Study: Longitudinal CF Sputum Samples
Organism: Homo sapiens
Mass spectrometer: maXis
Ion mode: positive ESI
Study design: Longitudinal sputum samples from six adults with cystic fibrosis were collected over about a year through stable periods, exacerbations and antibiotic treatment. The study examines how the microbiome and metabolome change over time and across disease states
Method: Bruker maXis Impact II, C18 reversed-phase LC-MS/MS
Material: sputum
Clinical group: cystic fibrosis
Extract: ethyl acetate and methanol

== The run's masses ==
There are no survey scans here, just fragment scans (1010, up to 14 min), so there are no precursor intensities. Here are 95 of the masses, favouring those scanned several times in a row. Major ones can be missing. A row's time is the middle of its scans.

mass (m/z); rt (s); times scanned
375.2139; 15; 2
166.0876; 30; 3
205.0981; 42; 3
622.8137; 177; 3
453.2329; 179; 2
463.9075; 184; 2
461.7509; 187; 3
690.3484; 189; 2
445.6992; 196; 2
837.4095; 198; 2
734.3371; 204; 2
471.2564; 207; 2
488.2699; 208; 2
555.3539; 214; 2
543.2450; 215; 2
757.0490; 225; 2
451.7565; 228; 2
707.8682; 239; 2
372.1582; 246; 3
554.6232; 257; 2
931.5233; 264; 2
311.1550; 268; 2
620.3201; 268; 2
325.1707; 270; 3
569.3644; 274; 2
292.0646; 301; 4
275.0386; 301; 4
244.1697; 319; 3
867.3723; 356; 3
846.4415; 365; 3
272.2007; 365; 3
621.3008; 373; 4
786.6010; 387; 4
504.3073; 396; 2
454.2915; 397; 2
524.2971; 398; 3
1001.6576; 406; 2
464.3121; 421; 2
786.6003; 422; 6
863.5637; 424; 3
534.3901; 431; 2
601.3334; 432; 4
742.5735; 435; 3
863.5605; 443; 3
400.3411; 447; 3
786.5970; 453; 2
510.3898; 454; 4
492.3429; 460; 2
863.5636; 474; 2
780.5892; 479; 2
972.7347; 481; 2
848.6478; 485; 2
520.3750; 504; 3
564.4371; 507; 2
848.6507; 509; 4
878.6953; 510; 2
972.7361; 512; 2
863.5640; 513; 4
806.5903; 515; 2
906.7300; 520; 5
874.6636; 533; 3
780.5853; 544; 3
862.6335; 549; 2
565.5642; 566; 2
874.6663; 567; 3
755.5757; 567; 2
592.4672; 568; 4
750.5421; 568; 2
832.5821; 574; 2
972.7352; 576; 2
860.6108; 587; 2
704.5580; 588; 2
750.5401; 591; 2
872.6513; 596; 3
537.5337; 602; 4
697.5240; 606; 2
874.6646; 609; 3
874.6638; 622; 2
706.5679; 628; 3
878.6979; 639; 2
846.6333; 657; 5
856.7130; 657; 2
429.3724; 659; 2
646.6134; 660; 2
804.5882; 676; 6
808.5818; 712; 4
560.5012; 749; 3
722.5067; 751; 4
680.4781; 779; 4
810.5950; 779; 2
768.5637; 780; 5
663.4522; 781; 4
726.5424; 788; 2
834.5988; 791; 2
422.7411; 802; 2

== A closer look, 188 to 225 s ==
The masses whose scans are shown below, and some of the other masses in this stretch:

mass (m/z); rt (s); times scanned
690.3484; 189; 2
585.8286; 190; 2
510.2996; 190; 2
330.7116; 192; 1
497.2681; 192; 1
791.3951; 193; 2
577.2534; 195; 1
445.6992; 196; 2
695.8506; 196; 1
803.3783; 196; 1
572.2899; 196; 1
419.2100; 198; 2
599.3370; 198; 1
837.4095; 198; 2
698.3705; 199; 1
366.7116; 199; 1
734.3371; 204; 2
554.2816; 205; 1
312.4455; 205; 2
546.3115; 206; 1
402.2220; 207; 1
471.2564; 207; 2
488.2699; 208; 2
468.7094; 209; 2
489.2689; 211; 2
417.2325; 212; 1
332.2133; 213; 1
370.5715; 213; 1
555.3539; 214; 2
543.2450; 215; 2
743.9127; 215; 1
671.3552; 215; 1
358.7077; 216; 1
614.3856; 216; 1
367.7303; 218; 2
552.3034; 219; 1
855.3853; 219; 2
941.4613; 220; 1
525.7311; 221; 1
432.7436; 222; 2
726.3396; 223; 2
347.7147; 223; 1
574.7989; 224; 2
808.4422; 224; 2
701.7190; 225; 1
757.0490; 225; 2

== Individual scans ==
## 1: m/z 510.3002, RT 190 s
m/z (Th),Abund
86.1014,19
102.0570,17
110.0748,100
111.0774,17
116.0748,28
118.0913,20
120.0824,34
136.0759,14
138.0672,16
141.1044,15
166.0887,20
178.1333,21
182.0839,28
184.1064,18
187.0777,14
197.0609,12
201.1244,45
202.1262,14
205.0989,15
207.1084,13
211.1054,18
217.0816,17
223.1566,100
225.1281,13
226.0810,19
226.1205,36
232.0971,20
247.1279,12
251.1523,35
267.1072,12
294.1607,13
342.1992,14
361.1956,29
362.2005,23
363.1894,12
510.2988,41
Likely formula C23H39N7O6 ([M+H]+, ion C23H40N7O6+). A better scan would help confirm this.
Annotated peaks: 136.0759: C8H10NO+ | 178.1333: C10H16N3+ | 184.1064: C8H14N3O2+ | 201.1244: C9H17N2O3+ | 207.1084: C6H15N4O4+ | 267.1072: C11H15N4O4+ | 342.1992: C16H28N3O5+ | 361.1956: C17H25N6O3+ | 510.2988: precursor

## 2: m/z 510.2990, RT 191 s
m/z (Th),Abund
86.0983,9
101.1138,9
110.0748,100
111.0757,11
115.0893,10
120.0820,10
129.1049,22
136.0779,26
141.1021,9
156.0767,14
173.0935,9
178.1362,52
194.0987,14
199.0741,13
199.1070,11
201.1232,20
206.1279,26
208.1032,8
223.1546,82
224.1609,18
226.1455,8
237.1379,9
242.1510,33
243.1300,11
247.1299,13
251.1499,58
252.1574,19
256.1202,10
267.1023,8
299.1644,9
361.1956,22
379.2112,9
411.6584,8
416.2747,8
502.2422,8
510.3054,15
Likely formula C23H39N7O6 ([M+H]+, ion C23H40N7O6+).
Annotated peaks: 120.0820: C8H10N+ | 141.1021: C7H13N2O+ | 156.0767: C6H10N3O2+ | 199.1070: C9H15N2O3+ | 201.1232: C9H17N2O3+ | 206.1279: C11H16N3O+ | 208.1032: C5H14N5O4+ | 237.1379: C16H17N2+ | 243.1300: C6H19N4O6+ | 256.1202: C13H14N5O+ | 361.1956: C17H25N6O3+ | 510.3054: precursor

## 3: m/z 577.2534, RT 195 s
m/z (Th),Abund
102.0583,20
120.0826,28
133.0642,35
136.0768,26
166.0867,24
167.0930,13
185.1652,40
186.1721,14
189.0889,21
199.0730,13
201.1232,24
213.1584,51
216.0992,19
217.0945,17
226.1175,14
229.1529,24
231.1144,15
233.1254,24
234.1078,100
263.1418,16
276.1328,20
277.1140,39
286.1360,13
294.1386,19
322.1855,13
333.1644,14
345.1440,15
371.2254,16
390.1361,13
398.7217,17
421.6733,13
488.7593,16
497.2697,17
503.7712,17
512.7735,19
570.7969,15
Ion formula probably C25H38N4NaO10+. This ion alone may not settle the call.
Annotated peaks: 133.0642: C9H9O+ | 136.0768: C8H10NO+ | 166.0867: C9H12NO2+ | 167.0930: C7H11N4O+ | 185.1652: C10H21N2O+

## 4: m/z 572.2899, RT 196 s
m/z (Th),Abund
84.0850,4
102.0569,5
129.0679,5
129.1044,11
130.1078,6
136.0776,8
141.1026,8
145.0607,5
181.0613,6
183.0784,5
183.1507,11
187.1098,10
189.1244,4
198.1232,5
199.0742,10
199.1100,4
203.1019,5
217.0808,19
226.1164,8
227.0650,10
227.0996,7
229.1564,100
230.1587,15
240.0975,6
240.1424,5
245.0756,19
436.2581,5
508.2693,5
Likely formula C25H41N5O10 ([M+H]+, ion C25H42N5O10+). A better scan would help confirm this.
Annotated peaks: 129.0679: C10H9+ | 141.1026: C7H13N2O+ | 145.0607: C5H9N2O3+ | 181.0613: C8H9N2O3+ | 183.1507: C10H19N2O+ | 189.1244: C8H17N2O3+ | 198.1232: C9H16N3O2+ | 199.0742: C13H11O2+ | 199.1100: C14H15O+ | 203.1019: C8H15N2O4+ | 217.0808: C8H13N2O5+ | 227.0650: C9H11N2O5+ | 240.0975: C10H14N3O4+ | 245.0756: C9H13N2O6+ | 436.2581: C21H34N5O5+

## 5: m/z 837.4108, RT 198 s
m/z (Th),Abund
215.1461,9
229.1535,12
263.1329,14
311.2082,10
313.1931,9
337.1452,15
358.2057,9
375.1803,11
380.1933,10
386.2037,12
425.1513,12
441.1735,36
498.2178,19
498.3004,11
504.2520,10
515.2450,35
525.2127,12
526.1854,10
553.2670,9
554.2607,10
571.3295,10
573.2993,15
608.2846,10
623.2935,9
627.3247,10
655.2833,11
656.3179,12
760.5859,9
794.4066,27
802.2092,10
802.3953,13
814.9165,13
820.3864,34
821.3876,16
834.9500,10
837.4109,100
Losses from the precursor: NH3 to 820.3864, HNCO to 794.4066.

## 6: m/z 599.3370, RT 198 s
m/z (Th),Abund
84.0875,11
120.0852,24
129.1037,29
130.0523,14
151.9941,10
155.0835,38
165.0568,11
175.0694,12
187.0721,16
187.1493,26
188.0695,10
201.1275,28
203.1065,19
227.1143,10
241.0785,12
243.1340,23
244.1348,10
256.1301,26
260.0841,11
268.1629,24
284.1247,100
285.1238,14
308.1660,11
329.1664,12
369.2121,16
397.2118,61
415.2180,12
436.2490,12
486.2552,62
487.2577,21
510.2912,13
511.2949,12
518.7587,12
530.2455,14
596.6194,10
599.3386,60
Likely formula C27H46N6O9 ([M+H]+, ion C27H47N6O9+). A better scan would help confirm this.
Annotated peaks: 129.1037: C6H13N2O+ | 155.0835: C12H11+ | 187.1493: C14H19+ | 188.0695: C11H10NO2+ | 201.1275: C14H17O+ | 203.1065: C13H15O2+ | 436.2490: C20H38NO9+ | 510.2912: C24H40N5O7+ (C3H7NO2 lost) | 599.3386: precursor

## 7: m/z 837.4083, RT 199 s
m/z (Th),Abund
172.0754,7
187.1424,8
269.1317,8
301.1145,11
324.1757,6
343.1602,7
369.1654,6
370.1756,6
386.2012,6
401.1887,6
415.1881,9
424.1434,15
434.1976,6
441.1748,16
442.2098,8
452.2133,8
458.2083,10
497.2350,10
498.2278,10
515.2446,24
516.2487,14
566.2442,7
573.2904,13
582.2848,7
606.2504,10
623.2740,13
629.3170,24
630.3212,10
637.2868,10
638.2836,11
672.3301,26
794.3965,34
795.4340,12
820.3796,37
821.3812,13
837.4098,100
Losses from the precursor: NH3 to 820.3796, HNCO to 794.3965.

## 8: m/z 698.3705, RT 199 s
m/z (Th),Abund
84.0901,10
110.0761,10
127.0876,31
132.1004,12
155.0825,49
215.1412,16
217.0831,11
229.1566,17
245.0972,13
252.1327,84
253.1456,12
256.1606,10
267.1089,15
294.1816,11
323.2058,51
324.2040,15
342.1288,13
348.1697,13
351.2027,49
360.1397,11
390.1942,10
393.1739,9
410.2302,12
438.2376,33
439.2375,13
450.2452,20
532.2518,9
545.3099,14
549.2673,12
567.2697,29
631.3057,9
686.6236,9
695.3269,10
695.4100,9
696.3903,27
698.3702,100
Ion formula probably C31H52N7O11+. A better scan would help confirm this.
Annotated peaks: 127.0876: C6H11N2O+ | 155.0825: C7H11N2O2+ | 252.1327: C12H18N3O3+ | 256.1606: C7H22N5O5+ | 439.2375: C17H35N4O9+ | 631.3057: C30H43N6O9+ | 698.3702: precursor

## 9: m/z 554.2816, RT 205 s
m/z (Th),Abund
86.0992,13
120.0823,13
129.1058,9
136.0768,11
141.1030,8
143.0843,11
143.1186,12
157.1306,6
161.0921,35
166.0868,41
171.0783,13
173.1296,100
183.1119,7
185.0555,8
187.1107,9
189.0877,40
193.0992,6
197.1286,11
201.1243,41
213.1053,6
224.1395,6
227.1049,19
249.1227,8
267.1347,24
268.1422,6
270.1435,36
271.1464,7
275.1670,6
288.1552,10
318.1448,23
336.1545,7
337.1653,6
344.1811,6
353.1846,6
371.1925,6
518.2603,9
Likely formula C25H39N5O9 ([M+H]+, ion C25H40N5O9+).
Annotated peaks: 136.0768: C8H10NO+ | 141.1030: C7H13N2O+ | 143.0843: C11H11+ | 143.1186: C7H15N2O+ | 161.0921: C6H13N2O3+ | 166.0868: C9H12NO2+ | 173.1296: C8H17N2O2+ | 183.1119: C9H15N2O2+ | 185.0555: C7H9N2O4+ | 187.1107: C13H15O+ | 189.0877: C7H13N2O4+ | 193.0992: C15H13+ | 197.1286: C10H17N2O2+ | 201.1243: C9H17N2O3+ | 224.1395: C11H18N3O2+ | 227.1049: C15H15O2+ | 249.1227: C13H17N2O3+ | 270.1435: C12H20N3O4+ | 288.1552: C12H22N3O5+ | 318.1448: C16H20N3O4+ | 336.1545: C16H22N3O5+ | 337.1653: C18H25O6+ | 353.1846: C16H25N4O5+ | 518.2603: C25H36N5O7+ (2 H2O lost)

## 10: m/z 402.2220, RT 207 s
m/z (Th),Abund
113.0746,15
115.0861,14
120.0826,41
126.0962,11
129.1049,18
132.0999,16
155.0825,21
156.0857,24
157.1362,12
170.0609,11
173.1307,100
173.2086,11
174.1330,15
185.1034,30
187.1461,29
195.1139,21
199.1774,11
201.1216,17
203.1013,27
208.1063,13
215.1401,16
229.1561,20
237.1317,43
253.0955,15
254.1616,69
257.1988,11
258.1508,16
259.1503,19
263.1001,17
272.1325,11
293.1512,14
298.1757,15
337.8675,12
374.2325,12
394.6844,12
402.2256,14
Ion formula probably C18H32N3O7+. A better scan would help confirm this.
Annotated peaks: 115.0861: C5H11N2O+ | 132.0999: C6H14NO2+ | 155.0825: C7H11N2O2+ | 170.0609: C11H8NO+ | 173.1307: C13H17+ | 187.1461: C14H19+ | 195.1139: C10H15N2O2+ | 201.1216: C9H17N2O3+ | 203.1013: C8H15N2O4+ | 208.1063: C10H14N3O2+ | 237.1317: C10H21O6+ | 257.1988: C17H25N2+ | 258.1508: C16H20NO2+ | 293.1512: C15H21N2O4+ | 298.1757: C14H24N3O4+ | 402.2256: precursor

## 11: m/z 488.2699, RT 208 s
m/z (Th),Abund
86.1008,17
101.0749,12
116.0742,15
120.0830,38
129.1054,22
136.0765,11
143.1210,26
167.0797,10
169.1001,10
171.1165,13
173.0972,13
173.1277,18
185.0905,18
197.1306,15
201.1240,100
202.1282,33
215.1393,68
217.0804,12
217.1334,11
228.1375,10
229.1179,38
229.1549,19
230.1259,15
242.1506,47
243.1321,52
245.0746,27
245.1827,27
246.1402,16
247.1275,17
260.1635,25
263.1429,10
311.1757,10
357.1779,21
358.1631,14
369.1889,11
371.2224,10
Likely formula C21H37N5O8 ([M+H]+, ion C21H38N5O8+). A better scan would help confirm this.
Annotated peaks: 136.0765: C8H10NO+ | 169.1001: C13H13+ | 171.1165: C13H15+ | 173.0972: C12H13O+ | 173.1277: C8H17N2O2+ | 185.0905: C8H13N2O3+ | 197.1306: C15H17+ | 201.1240: C9H17N2O3+ | 215.1393: C10H19N2O3+ | 217.0804: C8H13N2O5+ | 217.1334: C13H17N2O+ | 228.1375: C15H18NO+ | 229.1179: C10H17N2O4+ | 229.1549: C11H21N2O3+ | 243.1321: C11H19N2O4+ | 245.1827: C12H25N2O3+ | 247.1275: C10H19N2O5+ | 260.1635: C16H22NO2+ | 311.1757: C19H23N2O2+

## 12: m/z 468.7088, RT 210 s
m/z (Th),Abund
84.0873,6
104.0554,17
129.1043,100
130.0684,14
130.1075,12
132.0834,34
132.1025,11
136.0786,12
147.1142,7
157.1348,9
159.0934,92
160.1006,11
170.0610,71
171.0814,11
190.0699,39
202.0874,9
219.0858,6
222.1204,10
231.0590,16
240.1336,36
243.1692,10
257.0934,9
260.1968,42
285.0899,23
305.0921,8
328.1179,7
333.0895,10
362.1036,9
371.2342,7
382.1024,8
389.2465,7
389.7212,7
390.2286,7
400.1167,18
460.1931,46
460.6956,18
By mass alone: 157.1348 C8H17N2O+.

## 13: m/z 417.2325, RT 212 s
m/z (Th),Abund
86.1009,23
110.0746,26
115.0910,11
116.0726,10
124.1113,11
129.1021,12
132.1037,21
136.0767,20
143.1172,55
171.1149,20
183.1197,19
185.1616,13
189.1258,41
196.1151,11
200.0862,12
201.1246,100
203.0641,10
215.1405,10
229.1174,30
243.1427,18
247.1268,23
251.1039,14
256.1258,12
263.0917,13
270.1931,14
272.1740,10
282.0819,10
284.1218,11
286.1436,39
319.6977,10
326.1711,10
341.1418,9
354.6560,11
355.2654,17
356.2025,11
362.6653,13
Ion formula probably C18H33N4O7+. This spectrum alone may not be enough to confirm it.
Annotated peaks: 124.1113: C8H14N+ | 129.1021: C6H13N2O+ | 136.0767: C8H10NO+ | 143.1172: C7H15N2O+ | 171.1149: C13H15+ | 189.1258: C13H17O+ | 200.0862: C4H14N3O6+ | 203.0641: C7H11N2O5+ | 229.1174: C10H17N2O4+ | 243.1427: C10H19N4O3+ | 247.1268: C10H19N2O5+ | 272.1740: C16H22N3O+ | 284.1218: C12H18N3O5+ | 286.1436: C17H20NO3+ | 326.1711: C15H24N3O5+ (C3H9NO2 lost)

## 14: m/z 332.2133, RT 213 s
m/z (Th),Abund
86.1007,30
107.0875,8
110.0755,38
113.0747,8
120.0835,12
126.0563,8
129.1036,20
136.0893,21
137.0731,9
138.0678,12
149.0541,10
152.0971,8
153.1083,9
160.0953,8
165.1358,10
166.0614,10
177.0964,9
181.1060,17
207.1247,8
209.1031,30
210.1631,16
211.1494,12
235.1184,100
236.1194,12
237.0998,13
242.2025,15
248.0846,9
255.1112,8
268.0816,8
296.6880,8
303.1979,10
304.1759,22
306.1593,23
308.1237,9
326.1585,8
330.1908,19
By mass alone: 129.1036 C6H13N2O+, 126.0563 C6H8NO2+.

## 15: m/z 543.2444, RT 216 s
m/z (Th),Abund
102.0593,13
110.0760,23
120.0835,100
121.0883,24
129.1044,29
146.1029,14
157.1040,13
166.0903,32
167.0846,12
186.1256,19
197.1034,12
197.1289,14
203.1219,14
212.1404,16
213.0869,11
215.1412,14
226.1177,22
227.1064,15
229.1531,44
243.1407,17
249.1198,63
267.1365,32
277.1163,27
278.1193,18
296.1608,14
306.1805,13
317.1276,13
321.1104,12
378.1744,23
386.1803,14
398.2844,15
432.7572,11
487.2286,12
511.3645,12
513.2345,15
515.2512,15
Likely formula C27H34N4O8 ([M+H]+, ion C27H35N4O8+). A better scan would help confirm this.
Annotated peaks: 167.0846: C13H11+ | 186.1256: C13H16N+ | 197.1289: C10H17N2O2+ | 213.0869: C9H13N2O4+ | 215.1412: C15H19O+ | 226.1177: C10H16N3O3+ | 227.1064: C15H15O2+ | 229.1531: C11H21N2O3+ | 249.1198: C8H17N4O5+ | 267.1365: C18H19O2+ | 278.1193: C18H16NO2+ | 306.1805: C16H24N3O3+ | 317.1276: C20H17N2O2+ | 386.1803: C18H28NO8+ | 513.2345: C26H33N4O7+ (CH2O lost) | 515.2512: C26H35N4O7+ (CO lost)

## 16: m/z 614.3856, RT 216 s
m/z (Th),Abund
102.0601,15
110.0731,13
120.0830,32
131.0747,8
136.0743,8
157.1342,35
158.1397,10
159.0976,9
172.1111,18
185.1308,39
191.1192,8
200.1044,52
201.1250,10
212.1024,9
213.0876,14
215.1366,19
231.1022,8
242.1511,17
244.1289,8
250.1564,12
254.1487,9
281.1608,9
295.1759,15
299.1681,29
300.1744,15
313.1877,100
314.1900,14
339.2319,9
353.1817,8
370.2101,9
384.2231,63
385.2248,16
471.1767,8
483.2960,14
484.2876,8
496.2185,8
Likely formula C28H51N7O8 ([M+H]+, ion C28H52N7O8+). A better scan would help confirm this.
Annotated peaks: 136.0743: C8H10NO+ | 157.1342: C8H17N2O+ | 172.1111: C12H14N+ | 185.1308: C14H17+ | 191.1192: C11H15N2O+ | 212.1024: C9H14N3O3+ | 254.1487: C12H20N3O3+ | 339.2319: C12H31N6O5+ | 353.1817: C16H25N4O5+ | 370.2101: C16H28N5O5+

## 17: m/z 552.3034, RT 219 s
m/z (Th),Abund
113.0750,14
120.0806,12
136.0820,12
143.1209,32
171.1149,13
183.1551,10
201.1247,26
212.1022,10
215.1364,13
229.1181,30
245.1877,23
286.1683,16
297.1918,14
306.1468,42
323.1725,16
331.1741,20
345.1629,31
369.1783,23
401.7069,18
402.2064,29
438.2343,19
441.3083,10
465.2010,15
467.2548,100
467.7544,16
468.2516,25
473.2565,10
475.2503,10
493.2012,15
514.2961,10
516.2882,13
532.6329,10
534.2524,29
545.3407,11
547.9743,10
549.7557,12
Ion formula probably C26H42N5O8+. A better scan would help confirm this.
Annotated peaks: 120.0806: C8H10N+ | 171.1149: C13H15+ | 212.1022: C9H14N3O3+ | 229.1181: C10H17N2O4+ | 306.1468: C15H20N3O4+ | 345.1629: C15H25N2O7+ | 369.1783: C16H25N4O6+ | 465.2010: C21H29N4O8+ (C5H13N lost) | 473.2565: C21H37N4O8+ (C5H5N lost) | 475.2503: C24H35N4O6+ (C2H7NO2 lost)

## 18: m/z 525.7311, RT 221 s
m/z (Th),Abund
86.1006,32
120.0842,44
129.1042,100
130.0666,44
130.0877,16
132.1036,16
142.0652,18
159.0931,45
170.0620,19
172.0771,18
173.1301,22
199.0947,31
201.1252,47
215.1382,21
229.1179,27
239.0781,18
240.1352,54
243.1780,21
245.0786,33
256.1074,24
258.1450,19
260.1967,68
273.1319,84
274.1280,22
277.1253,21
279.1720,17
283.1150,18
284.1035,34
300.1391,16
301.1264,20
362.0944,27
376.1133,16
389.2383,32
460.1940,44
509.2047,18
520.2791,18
By mass alone: 142.0652 C10H8N+, 130.0877 C6H12NO2+.

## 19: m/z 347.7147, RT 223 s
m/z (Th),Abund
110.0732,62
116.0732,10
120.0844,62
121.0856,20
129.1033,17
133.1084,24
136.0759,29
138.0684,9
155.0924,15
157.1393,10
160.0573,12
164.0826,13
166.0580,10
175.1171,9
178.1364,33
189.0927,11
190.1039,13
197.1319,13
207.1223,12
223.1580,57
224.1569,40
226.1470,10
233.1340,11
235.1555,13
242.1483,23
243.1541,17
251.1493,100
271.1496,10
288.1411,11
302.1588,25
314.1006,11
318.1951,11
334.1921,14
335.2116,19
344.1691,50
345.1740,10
By mass alone: 129.1033 C6H13N2O+.

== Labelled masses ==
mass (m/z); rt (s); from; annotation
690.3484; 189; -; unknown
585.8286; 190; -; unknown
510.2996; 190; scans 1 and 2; probably C23H39N7O6 [M+H]+
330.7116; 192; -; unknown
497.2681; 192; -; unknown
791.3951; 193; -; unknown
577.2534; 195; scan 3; tentatively C25H38N4NaO10+
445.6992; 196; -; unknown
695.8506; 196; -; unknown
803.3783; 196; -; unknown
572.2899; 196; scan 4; probably C25H41N5O10 [M+H]+
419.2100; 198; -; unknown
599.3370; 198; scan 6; probably C27H46N6O9 [M+H]+
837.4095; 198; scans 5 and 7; unknown
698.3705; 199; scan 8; tentatively C31H52N7O11+
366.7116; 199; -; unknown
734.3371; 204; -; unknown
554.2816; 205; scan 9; probably C25H39N5O9 [M+H]+
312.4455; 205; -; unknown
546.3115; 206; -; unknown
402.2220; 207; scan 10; tentatively C18H32N3O7+
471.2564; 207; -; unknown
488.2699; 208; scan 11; probably C21H37N5O8 [M+H]+
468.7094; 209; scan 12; unknown
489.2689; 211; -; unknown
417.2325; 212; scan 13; tentatively C18H33N4O7+
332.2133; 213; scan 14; unknown
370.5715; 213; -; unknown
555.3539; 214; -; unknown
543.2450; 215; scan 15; probably C27H34N4O8 [M+H]+
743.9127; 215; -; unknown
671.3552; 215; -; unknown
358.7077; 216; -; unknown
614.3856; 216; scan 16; probably C28H51N7O8 [M+H]+
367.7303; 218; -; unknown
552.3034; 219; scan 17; tentatively C26H42N5O8+
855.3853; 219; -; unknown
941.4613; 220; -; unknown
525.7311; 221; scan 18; unknown
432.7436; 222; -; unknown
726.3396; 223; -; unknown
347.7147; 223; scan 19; unknown
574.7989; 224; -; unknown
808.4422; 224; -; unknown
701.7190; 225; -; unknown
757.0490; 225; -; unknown